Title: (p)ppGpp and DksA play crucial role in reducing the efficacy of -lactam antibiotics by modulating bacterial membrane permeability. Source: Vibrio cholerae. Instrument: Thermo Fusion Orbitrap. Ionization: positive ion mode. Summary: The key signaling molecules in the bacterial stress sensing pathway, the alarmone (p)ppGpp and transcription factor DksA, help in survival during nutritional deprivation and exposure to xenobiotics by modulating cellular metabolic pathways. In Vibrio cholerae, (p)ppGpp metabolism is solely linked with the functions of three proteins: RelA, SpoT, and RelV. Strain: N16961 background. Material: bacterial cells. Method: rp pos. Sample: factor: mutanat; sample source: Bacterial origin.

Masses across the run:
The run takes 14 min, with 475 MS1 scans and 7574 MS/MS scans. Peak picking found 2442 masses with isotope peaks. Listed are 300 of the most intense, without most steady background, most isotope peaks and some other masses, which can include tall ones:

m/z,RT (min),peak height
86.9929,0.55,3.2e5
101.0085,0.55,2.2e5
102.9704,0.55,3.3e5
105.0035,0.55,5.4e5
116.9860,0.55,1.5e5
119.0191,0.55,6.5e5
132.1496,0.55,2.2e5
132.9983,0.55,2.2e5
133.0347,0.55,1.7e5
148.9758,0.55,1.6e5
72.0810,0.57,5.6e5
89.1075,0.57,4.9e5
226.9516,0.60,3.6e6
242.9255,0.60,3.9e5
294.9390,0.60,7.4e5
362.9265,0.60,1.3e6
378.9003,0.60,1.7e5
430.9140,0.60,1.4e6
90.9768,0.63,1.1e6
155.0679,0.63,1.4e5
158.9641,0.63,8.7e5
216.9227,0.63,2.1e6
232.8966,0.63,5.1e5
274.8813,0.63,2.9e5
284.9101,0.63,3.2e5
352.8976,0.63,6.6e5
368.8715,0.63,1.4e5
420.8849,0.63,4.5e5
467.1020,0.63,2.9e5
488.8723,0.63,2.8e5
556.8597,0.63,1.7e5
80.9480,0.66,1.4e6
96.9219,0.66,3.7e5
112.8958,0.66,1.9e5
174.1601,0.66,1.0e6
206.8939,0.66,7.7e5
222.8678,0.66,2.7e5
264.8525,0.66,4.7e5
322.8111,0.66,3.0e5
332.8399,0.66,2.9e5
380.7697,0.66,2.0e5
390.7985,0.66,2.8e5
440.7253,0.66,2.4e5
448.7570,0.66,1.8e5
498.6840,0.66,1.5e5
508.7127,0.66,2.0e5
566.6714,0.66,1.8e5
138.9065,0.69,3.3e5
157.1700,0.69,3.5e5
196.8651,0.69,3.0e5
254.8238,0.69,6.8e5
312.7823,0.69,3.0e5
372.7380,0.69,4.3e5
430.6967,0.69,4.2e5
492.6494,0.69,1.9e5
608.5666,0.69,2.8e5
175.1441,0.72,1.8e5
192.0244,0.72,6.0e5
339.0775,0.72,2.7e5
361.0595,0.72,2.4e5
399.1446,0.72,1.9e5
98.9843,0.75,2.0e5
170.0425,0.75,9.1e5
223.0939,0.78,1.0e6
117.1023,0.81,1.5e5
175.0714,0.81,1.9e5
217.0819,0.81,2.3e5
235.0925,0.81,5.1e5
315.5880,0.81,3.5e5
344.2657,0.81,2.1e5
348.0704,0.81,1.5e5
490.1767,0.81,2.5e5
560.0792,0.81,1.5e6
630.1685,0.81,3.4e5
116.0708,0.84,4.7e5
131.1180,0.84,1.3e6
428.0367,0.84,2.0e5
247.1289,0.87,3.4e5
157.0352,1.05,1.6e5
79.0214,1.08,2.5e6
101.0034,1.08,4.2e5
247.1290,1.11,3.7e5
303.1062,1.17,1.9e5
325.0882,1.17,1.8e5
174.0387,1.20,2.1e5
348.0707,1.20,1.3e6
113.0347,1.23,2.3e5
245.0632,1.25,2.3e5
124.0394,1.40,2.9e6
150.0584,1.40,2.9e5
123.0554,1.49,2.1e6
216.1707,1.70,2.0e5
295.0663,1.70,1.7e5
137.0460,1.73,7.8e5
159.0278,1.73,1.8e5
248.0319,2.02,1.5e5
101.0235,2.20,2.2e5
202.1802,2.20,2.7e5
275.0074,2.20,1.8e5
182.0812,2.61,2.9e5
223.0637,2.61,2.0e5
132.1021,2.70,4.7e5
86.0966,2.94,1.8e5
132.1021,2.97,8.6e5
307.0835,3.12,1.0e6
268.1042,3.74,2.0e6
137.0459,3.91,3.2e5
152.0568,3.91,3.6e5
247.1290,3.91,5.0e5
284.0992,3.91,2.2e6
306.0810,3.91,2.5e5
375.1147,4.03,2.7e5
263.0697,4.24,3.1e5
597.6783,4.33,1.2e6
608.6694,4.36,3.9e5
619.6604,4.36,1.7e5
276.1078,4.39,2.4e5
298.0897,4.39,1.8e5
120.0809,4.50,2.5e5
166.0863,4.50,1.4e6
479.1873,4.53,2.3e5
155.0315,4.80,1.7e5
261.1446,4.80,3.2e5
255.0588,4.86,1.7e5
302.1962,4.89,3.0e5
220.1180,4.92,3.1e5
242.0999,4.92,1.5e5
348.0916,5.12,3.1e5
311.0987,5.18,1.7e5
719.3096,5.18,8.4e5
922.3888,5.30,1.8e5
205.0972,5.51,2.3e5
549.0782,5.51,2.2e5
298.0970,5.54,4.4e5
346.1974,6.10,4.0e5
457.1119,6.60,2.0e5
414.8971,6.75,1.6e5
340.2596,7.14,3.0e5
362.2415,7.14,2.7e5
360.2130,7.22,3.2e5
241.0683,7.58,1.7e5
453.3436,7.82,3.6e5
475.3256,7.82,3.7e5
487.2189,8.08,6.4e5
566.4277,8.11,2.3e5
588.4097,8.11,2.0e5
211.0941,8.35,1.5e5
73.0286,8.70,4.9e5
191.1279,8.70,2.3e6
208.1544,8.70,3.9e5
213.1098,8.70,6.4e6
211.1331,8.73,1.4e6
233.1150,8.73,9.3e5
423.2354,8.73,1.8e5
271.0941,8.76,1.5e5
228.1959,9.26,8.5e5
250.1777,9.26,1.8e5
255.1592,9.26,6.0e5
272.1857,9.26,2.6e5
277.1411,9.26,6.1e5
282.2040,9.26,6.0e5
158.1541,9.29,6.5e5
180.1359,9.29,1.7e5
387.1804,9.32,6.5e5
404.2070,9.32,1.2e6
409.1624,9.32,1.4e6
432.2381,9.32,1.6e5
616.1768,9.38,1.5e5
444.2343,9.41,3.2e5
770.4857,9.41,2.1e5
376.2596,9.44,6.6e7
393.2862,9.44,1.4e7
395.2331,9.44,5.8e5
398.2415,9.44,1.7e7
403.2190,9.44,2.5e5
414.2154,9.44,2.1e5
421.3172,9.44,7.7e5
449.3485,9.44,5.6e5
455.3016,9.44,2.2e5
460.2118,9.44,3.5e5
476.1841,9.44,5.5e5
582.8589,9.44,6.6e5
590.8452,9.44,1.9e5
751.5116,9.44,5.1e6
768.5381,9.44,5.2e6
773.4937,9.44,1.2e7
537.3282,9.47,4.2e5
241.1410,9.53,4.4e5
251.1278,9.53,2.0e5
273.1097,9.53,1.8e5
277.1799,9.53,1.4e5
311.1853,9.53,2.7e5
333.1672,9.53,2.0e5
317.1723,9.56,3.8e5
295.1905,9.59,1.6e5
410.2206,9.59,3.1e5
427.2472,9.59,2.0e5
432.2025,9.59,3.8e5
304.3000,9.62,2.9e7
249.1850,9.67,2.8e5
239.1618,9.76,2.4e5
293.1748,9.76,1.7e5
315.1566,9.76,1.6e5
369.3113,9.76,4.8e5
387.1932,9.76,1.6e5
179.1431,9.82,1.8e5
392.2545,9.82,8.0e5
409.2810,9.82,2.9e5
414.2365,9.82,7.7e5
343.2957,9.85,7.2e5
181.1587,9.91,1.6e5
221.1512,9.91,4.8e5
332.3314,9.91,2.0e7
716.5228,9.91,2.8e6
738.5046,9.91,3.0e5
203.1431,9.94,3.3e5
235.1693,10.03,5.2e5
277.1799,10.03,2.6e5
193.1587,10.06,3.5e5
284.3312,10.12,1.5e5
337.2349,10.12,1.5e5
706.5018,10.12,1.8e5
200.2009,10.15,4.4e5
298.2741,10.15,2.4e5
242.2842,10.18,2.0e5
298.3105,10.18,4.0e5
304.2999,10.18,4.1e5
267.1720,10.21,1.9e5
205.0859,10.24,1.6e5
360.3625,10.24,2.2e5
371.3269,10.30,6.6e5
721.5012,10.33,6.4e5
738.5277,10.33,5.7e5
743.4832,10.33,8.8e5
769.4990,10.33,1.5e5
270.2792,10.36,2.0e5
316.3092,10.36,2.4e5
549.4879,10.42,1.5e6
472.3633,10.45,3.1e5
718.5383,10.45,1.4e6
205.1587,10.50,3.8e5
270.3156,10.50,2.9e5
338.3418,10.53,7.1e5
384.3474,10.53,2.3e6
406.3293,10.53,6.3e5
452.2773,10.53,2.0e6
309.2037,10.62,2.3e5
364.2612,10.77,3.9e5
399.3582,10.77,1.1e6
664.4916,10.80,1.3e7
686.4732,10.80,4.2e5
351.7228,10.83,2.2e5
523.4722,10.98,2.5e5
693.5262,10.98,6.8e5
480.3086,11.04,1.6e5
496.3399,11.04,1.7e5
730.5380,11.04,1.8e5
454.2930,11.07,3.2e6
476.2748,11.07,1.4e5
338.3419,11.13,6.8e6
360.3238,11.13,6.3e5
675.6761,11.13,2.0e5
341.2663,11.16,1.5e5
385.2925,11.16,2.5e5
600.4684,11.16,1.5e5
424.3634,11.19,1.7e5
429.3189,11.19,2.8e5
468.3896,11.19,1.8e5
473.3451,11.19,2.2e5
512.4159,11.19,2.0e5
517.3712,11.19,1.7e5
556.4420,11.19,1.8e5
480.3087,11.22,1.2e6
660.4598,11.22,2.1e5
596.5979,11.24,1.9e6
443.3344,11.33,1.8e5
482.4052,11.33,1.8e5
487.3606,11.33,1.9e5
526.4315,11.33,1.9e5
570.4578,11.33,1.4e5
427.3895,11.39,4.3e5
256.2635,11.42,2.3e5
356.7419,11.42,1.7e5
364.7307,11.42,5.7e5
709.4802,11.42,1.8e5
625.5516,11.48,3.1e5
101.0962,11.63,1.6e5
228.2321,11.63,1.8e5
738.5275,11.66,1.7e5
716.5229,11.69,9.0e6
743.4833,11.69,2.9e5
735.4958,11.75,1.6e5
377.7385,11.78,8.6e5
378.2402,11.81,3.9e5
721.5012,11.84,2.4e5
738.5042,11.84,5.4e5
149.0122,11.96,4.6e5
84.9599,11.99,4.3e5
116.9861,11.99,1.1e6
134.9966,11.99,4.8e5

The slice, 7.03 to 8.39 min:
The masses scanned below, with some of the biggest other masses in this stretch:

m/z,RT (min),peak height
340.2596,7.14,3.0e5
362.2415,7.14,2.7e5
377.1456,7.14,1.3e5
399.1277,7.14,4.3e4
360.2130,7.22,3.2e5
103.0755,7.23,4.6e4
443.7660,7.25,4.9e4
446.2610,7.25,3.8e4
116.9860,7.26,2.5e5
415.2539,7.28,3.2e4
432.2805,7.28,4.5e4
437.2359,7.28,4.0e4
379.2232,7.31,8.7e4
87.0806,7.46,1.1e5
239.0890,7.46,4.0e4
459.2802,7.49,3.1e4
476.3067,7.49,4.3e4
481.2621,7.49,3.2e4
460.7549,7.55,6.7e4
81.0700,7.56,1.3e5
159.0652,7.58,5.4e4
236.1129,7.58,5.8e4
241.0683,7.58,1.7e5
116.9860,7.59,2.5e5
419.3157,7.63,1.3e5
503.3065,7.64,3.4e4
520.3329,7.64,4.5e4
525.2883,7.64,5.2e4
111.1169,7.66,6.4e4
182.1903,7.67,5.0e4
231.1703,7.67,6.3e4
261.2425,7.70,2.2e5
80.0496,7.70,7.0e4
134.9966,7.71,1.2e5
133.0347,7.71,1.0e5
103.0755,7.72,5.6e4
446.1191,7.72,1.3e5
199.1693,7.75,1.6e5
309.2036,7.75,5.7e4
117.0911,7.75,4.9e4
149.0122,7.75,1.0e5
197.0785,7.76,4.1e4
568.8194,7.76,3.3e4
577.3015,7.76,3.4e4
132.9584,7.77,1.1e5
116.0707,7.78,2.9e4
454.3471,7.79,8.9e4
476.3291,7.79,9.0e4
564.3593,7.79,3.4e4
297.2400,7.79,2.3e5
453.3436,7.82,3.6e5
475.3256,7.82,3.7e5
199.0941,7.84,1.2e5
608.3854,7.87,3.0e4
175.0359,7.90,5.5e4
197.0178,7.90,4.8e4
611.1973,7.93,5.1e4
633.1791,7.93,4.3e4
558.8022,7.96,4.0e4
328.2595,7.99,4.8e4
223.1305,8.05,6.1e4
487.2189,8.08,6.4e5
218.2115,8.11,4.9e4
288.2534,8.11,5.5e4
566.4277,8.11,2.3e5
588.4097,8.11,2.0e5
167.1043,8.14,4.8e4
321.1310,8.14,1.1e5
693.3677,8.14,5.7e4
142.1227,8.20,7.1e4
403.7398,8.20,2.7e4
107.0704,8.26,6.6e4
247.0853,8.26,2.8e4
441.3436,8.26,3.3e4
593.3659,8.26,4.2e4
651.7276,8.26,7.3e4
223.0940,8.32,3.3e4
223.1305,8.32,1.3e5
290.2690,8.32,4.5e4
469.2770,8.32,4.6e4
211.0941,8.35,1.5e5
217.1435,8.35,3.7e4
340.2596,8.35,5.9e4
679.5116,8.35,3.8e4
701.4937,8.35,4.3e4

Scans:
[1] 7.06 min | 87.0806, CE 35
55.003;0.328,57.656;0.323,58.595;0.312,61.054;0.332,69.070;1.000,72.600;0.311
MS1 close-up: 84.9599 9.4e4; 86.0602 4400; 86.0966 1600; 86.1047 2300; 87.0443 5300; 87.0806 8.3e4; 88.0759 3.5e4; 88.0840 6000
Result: Likely formula C5H10O ([M+H]+, ion C5H11O+). Much of the strong signal is not assigned to this ion.

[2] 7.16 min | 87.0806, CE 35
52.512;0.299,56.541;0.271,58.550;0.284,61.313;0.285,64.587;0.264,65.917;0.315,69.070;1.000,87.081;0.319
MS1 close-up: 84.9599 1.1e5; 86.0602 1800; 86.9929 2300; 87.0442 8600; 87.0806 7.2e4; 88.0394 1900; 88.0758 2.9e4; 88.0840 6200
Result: The ion is C5H11O+. Much of the strong signal is not assigned to this ion.

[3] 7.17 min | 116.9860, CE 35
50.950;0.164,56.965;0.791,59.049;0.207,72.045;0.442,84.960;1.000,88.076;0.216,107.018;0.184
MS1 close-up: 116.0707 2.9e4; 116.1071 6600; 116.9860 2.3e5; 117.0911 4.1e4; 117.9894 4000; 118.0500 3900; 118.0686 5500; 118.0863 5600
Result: Reads as inorganic or metal-containing ion. This scan alone may not settle the call. (p = 0.78)

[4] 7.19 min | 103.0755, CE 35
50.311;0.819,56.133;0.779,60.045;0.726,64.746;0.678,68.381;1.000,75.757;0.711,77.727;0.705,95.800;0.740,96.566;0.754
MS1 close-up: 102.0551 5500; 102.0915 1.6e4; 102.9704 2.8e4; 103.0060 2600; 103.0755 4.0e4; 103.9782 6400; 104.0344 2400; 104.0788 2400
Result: Best ion formula, uncertain: C5H11O2+. This scan alone may not settle the call. Much of the strong signal is not assigned to this ion.

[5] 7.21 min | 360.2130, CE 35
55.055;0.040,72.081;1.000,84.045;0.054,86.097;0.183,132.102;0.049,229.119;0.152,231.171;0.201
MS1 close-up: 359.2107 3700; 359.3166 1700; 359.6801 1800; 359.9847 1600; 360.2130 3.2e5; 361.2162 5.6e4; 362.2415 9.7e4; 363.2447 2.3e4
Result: Likely formula C16H29N3O6 ([M+H]+, ion C16H30N3O6+). (p = 1.00).
Peaks: m/z 55.055 C4H7+ | m/z 72.081 C4H10N+ | m/z 84.045 C4H6NO+ | m/z 86.097 C5H12N+ | m/z 132.102 C6H14NO2+ | m/z 229.119 C10H17N2O4+ | m/z 231.171 C11H23N2O3+

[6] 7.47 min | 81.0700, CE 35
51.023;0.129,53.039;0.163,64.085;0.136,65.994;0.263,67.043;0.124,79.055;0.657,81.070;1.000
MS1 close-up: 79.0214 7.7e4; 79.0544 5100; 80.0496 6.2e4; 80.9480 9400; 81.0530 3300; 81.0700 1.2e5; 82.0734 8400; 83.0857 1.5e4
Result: The ion is C6H9+. This scan alone may not settle the call.

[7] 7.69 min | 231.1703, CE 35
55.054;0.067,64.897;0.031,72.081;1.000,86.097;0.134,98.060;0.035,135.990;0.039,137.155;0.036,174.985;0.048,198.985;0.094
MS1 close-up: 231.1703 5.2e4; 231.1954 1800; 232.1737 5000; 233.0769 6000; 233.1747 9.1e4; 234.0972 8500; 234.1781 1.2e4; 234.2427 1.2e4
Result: Likely formula C11H22N2O3 ([M+H]+, ion C11H23N2O3+). (p = 0.98). Class: Carboxylic acids and derivatives.
Ranked candidates for C11H22N2O3 [M+H]+: Valylleucine, CC(C)CC(NC(=O)C(N)C(C)C)C(=O)O 0.08 | ValylIsoleucine, CCC(C)C(NC(=O)C(N)C(C)C)C(=O)O 0.05 | something else 0.87
Peaks: m/z 55.054 C4H7+ | m/z 72.081 C4H10N+ | m/z 86.097 C5H12N+

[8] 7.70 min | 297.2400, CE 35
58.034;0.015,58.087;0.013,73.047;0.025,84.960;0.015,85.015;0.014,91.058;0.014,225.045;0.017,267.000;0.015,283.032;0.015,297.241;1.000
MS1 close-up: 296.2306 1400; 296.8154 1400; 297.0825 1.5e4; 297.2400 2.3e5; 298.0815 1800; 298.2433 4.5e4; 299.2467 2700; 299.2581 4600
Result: Reads as siloxane background ion. This scan alone may not settle the call. (p = 0.93)

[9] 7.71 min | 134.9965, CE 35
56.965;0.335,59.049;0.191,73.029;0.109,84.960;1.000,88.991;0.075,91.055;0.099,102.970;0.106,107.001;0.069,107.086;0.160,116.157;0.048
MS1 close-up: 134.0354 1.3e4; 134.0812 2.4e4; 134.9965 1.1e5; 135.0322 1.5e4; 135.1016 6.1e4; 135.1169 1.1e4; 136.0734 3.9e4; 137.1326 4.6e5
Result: Reads as calcium adduct ion (CaC2H7O4+). (p = 0.78)

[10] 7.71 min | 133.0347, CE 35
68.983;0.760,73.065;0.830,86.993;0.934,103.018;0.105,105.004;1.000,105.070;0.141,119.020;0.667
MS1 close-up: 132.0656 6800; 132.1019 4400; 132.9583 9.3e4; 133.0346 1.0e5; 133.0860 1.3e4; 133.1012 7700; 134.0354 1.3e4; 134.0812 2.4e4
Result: Reads as magnesium adduct ion (MgC3H9O4+). (p = 0.97) The spectrum may be mixed.

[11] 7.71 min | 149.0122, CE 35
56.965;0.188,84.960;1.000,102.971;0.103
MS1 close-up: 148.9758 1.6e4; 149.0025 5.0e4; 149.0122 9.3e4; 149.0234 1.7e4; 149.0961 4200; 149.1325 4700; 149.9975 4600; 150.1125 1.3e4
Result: Reads as calcium adduct ion (CaC3H9O4+). (p = 0.96) The spectrum may be mixed.

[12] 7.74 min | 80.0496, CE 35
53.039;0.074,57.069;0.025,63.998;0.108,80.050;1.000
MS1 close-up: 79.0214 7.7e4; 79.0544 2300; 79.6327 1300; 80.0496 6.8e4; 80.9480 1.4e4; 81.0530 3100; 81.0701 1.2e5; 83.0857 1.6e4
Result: Best ion formula, uncertain: C5H6N+.

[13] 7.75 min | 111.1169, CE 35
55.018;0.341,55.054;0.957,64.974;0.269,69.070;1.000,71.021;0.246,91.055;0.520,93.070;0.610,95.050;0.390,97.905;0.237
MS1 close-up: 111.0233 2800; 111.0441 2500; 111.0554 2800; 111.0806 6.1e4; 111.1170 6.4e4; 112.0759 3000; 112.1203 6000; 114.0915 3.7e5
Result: The ion is C8H15+. The spectrum may be mixed.

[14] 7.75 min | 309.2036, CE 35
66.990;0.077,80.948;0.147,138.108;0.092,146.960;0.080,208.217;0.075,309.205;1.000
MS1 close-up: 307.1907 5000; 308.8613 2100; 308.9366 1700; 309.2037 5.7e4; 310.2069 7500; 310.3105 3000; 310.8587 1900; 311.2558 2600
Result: The ion is C16H30NaO4+. This ion alone may not settle the call.

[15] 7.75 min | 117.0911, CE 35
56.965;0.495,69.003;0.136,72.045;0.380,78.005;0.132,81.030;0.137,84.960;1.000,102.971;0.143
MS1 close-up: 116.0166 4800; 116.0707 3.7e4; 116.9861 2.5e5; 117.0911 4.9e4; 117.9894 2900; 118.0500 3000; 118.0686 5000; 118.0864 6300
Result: Likely formula C6H12O2 ([M+H]+, ion C6H13O2+). Much of the strong signal is not assigned to this ion. The spectrum may be mixed.

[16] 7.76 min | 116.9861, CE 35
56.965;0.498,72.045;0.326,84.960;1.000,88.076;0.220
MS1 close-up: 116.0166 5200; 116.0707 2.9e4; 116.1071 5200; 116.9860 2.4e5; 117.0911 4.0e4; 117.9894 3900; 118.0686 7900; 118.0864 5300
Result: Reads as inorganic or metal-containing ion. This scan alone may not settle the call. (p = 0.78)

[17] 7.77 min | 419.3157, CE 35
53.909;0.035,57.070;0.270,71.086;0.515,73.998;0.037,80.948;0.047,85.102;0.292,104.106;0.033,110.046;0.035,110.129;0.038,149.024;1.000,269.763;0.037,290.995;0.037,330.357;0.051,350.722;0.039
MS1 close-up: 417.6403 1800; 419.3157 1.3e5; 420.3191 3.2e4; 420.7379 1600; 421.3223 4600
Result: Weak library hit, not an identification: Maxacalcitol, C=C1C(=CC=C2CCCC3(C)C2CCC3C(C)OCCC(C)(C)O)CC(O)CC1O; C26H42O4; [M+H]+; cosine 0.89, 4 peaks. Ranked ion formulas (unconfirmed): C26H43O4+, score 0.84. The first would be C26H42O4 as [M+H]+. Assuming C26H43O4+: assigned product ions: 149.024 C8H5O3+, 85.102 C6H13+, 71.086 C5H11+, 57.070 C4H9+.

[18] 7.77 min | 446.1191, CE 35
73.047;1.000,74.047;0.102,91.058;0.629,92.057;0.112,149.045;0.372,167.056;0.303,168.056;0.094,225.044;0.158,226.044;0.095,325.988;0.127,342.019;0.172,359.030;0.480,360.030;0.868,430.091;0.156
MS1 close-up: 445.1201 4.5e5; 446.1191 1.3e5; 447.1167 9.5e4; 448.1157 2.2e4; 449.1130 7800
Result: Reads as siloxane background ion. (p = 0.95)

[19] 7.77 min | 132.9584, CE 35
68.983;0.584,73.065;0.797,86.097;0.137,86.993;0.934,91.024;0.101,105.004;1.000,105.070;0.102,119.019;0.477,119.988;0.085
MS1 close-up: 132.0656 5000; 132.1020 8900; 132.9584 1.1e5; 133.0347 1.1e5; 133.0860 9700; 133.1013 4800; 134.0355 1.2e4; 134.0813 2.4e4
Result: No annotation. The spectrum may be mixed.

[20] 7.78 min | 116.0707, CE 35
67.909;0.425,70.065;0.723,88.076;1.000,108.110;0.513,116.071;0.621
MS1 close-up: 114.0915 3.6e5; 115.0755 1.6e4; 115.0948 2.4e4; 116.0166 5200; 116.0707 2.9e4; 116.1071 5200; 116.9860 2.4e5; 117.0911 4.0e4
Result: The ion is C5H10NO2+. (p = 1.00).
Ranked candidates: N-Formylmorpholine, O=CN1CCOCC1 as [M+H]+ 0.05 | N-Lactoyl ethanolamine, CC(O)C(=O)NCCO as [M+H-H2O]+ 0.04 | 2-methyl-1,3-oxazolidine-3-carbaldehyde, CC1OCCN1C=O as [M+H]+ 0.03 | something else 0.88
Peaks: m/z 70.065 C4H8N+ | m/z 88.076 C4H10NO+ | m/z 116.071 C5H10NO2+ (precursor)

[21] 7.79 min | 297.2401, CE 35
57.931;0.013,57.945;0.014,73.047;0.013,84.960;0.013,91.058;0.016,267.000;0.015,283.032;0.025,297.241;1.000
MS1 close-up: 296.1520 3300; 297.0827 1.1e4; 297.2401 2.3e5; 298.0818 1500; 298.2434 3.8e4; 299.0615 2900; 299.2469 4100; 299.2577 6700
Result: Reads as siloxane background ion. This scan alone may not settle the call. (p = 0.93)

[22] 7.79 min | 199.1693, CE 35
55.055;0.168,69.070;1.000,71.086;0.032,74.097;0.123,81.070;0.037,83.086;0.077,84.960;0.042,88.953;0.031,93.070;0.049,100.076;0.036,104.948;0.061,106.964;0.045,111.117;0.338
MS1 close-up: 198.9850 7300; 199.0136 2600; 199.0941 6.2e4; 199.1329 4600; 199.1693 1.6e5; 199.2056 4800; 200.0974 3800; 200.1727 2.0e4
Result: Likely formula C12H22O2 ([M+H]+, ion C12H23O2+). (p = 0.88).
Peaks: m/z 55.055 C4H7+ | m/z 69.070 C5H9+ | m/z 83.086 C6H11+ | m/z 93.070 C7H9+ | m/z 111.117 C8H15+

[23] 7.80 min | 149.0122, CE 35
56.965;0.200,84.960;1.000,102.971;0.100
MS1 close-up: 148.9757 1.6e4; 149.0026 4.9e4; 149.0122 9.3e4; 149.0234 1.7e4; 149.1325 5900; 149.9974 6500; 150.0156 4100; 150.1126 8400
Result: Reads as calcium adduct ion (CaC3H9O4+). (p = 0.96) The spectrum may be mixed.

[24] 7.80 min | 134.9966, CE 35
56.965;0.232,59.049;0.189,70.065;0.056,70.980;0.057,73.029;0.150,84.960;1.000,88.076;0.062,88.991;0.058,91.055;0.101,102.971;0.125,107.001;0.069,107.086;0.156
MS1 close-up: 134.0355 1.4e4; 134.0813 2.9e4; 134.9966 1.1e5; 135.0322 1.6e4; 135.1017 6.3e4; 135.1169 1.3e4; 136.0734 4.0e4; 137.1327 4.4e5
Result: Reads as metal adduct ion. (p = 0.85) The spectrum may be mixed.

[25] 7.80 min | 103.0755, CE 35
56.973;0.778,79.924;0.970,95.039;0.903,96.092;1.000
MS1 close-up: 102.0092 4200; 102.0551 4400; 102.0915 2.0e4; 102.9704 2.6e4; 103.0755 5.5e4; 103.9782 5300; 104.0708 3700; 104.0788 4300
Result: Likely formula C5H10O2 ([M+H]+, ion C5H11O2+). Much of the strong signal is not assigned to this ion.

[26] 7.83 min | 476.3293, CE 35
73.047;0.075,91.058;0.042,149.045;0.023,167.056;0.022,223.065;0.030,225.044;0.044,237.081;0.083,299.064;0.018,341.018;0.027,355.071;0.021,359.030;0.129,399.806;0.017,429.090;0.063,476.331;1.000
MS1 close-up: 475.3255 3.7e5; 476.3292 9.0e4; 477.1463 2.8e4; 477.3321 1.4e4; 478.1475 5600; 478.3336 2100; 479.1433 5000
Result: Reads as siloxane background ion. (p = 0.95)

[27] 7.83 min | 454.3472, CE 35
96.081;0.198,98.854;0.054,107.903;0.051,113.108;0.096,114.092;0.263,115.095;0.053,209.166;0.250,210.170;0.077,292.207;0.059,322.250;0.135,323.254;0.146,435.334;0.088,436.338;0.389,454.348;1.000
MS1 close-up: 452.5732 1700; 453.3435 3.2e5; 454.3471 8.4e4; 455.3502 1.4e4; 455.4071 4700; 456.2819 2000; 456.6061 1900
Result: The ion is C24H45N4O4+. What was isolated is the M+1 isotope of that ion. (p = 0.97)

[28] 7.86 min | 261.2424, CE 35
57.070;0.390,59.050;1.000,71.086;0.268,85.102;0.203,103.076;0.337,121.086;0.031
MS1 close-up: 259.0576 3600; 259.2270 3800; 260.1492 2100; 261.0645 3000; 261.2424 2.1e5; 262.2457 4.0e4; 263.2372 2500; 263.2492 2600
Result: Likely formula C15H32O3 ([M+H]+, ion C15H33O3+). (p = 0.97).
Ranked candidates for C15H32O3 [M+H]+: 1-[2-(2-methoxyethoxy)ethoxy]decane, CCCCCCCCCCOCCOCCOC 0.45 | something else 0.55
Peaks: m/z 57.070 C4H9+ | m/z 59.050 C3H7O+ | m/z 71.086 C5H11+ | m/z 85.102 C6H13+ | m/z 103.076 C5H11O2+

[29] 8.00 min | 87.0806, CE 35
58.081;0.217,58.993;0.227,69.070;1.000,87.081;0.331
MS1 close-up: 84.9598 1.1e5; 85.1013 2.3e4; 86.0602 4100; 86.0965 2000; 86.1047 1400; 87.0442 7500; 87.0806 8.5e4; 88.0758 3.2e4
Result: The ion is C5H11O+. (p = 1.00).
Ranked candidates for C5H10O [M+H]+: Cyclopentanol, OC1CCCC1 0.14 | 2-methyl-3-buten-2-ol, C=CC(C)(C)O 0.06 | 2-Methyltetrahydrofuran, CC1CCCO1 0.03 | something else 0.77
Peaks: m/z 69.070 C5H9+ | m/z 87.081 C5H11O+ (precursor)

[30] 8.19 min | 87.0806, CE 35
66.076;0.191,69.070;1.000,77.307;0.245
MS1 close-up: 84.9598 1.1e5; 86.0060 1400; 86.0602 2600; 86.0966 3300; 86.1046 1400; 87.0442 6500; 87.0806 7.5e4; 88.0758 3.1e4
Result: The ion is C5H11O+. (p = 1.00).
Ranked candidates for C5H10O [M+H]+: Cyclopentanol, OC1CCCC1 0.07 | 2-methyl-3-buten-2-ol, C=CC(C)(C)O 0.07 | 2-Methyltetrahydrofuran, CC1CCCO1 0.03 | something else 0.83
Peaks: m/z 69.070 C5H9+

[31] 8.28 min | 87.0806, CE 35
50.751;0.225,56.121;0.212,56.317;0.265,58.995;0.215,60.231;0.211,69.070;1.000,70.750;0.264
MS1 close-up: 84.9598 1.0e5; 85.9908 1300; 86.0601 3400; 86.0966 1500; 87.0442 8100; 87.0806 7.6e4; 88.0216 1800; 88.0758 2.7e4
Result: The ion is C5H11O+. Much of the strong signal is not assigned to this ion.

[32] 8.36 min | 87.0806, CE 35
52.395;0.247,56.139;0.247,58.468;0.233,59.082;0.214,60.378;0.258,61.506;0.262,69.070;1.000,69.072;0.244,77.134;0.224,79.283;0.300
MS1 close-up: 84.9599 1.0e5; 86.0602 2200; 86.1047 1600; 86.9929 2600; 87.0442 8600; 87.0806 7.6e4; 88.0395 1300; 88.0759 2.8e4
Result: The ion is C5H11O+. Much of the strong signal is not assigned to this ion.

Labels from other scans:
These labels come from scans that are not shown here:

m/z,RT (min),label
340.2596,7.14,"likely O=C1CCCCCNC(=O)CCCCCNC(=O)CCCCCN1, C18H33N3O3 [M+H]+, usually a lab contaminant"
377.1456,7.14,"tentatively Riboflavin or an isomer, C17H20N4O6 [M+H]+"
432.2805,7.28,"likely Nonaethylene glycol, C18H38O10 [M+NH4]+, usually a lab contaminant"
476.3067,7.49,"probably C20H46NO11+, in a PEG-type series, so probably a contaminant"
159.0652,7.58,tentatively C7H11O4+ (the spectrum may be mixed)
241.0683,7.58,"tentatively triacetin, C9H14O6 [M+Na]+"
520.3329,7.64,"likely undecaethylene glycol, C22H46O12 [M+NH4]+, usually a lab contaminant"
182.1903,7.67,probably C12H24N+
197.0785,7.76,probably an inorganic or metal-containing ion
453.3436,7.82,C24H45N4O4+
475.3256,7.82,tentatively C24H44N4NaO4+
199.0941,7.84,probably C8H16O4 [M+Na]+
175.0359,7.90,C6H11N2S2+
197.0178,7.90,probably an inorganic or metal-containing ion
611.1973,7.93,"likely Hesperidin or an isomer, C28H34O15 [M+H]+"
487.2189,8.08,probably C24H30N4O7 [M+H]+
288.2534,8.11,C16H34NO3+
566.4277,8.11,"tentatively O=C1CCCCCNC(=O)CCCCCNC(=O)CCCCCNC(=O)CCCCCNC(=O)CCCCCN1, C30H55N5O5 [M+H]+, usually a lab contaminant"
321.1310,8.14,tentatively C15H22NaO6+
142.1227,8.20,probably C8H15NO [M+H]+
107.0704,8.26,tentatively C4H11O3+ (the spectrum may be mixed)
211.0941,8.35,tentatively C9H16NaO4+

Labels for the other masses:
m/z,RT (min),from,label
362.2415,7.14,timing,"probably [M+Na]+ of the molecule that gives 340.2596 (likely O=C1CCCCCNC(=O)CCCCCNC(=O)CCCCCN1), usually a lab contaminant"
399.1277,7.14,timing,probably [M+Na]+ of the molecule that gives 377.1456 (tentatively Riboflavin or an isomer)
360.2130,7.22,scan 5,probably C16H29N3O6 [M+H]+
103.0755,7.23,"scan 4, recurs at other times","tentatively C5H11O2+ (the spectrum may be mixed) (perhaps background, or a peak's tail)"
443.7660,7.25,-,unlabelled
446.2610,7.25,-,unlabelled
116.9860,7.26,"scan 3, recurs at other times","probably an inorganic or metal-containing ion (perhaps background, or a peak's tail)"
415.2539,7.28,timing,"probably [M+H]+ of the molecule that gives 432.2805 (likely Nonaethylene glycol), usually a lab contaminant"
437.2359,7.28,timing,"probably [M+Na]+ of the molecule that gives 432.2805 (likely Nonaethylene glycol), usually a lab contaminant"
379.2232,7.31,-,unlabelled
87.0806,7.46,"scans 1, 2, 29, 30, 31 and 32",probably C5H10O [M+H]+ (the spectrum may be mixed)
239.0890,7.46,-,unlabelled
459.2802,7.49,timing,"probably [M+H]+ of the molecule that gives 476.3067 (C20H42O11), in a PEG-type series, so probably a contaminant"
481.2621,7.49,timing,"probably [M+Na]+ of the molecule that gives 476.3067 (C20H42O11), in a PEG-type series, so probably a contaminant"
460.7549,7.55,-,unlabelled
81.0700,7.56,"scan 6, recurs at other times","probably C6H9+ (perhaps background, or a peak's tail)"
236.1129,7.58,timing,probably [M+NH4]+ of the molecule that gives 241.0683 (tentatively triacetin)
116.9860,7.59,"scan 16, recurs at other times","probably an inorganic or metal-containing ion (perhaps background, or a peak's tail)"
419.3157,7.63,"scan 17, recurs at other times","unlabelled (perhaps background, or a peak's tail)"
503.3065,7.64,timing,"probably [M+H]+ of the molecule that gives 520.3329 (likely undecaethylene glycol), usually a lab contaminant"
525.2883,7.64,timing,"probably [M+Na]+ of the molecule that gives 520.3329 (likely undecaethylene glycol), usually a lab contaminant"
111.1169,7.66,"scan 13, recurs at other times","probably C8H15+ (the spectrum may be mixed) (perhaps background, or a peak's tail)"
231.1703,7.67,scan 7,probably C11H22N2O3 [M+H]+
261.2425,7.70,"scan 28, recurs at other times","probably C15H32O3 [M+H]+ (perhaps background, or a peak's tail)"
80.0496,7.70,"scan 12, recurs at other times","tentatively C5H6N+ (perhaps background, or a peak's tail)"
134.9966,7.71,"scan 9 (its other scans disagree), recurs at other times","probably a calcium adduct ion (perhaps background, or a peak's tail)"
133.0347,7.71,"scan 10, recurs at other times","probably a magnesium adduct ion (perhaps background, or a peak's tail)"
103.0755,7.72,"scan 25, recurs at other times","probably C5H10O2 [M+H]+ (the spectrum may be mixed) (perhaps background, or a peak's tail)"
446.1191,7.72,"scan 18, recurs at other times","probably a siloxane background ion (perhaps background, or a peak's tail)"
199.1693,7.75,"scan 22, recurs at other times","probably C12H22O2 [M+H]+ (perhaps background, or a peak's tail)"
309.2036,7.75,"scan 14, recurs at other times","probably C16H30NaO4+ (perhaps background, or a peak's tail)"
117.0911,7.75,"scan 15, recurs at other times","probably C6H12O2 [M+H]+ (the spectrum may be mixed) (perhaps background, or a peak's tail)"
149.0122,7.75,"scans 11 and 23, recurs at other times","probably a calcium adduct ion (perhaps background, or a peak's tail)"
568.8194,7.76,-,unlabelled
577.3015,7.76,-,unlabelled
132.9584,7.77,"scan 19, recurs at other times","unlabelled (perhaps background, or a peak's tail)"
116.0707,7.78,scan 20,C5H10NO2+
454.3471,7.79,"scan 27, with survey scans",probably an isotope peak of 453.3436
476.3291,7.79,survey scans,probably an isotope peak of 475.3256
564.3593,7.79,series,"probably an ethoxylated polymer, in a series with steps of C2H4O"
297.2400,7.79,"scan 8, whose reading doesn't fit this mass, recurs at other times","unlabelled (perhaps background, or a peak's tail)"
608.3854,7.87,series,"probably an ethoxylated polymer, in a series with steps of C2H4O"
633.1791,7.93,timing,probably [M+Na]+ of the molecule that gives 611.1973 (likely Hesperidin or an isomer)
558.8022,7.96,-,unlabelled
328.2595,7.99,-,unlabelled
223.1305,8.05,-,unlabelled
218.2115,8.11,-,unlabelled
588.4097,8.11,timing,"probably [M+Na]+ of the molecule that gives 566.4277 (C30H55N5O5), usually a lab contaminant"
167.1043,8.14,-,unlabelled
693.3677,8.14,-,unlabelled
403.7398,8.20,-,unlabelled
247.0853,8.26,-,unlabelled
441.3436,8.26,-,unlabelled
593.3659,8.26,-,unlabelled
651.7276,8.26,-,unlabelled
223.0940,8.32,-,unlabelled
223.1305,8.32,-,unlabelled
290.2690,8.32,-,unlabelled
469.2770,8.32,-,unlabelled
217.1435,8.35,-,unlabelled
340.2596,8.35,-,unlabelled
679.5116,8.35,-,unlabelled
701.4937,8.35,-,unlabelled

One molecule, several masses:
- At 7.14 min, 2 masses probably come from one molecule, likely O=C1CCCCCNC(=O)CCCCCNC(=O)CCCCCN1 (C18H33N3O3), usually a lab contaminant: 340.2596 [M+H]+ and 362.2415 [M+Na]+.
- At 7.14 min, 2 masses probably come from one molecule, tentatively Riboflavin or an isomer (C17H20N4O6): 377.1456 [M+H]+ and 399.1277 [M+Na]+.
- At 7.28 min, 3 masses probably come from one molecule, likely Nonaethylene glycol (C18H38O10), usually a lab contaminant: 432.2805 [M+NH4]+, 415.2539 [M+H]+ and 437.2359 [M+Na]+.
- At 7.49 min, 3 masses probably come from one molecule, C20H42O11, in a PEG-type series, so probably a contaminant: 476.3067 [M+NH4]+, 459.2802 [M+H]+ and 481.2621 [M+Na]+.
- At 7.58 min, 2 masses probably come from one molecule, tentatively triacetin (C9H14O6): 241.0683 [M+Na]+ and 236.1129 [M+NH4]+.
- At 7.64 min, 3 masses probably come from one molecule, likely undecaethylene glycol (C22H46O12), usually a lab contaminant: 520.3329 [M+NH4]+, 503.3065 [M+H]+ and 525.2883 [M+Na]+.
- At 7.93 min, 2 masses probably come from one molecule, likely Hesperidin or an isomer (C28H34O15): 611.1973 [M+H]+ and 633.1791 [M+Na]+.
- At 8.11 min, 2 masses probably come from one molecule, tentatively O=C1CCCCCNC(=O)CCCCCNC(=O)CCCCCNC(=O)CCCCCNC(=O)CCCCCN1 (C30H55N5O5), usually a lab contaminant: 566.4277 [M+H]+ and 588.4097 [M+Na]+.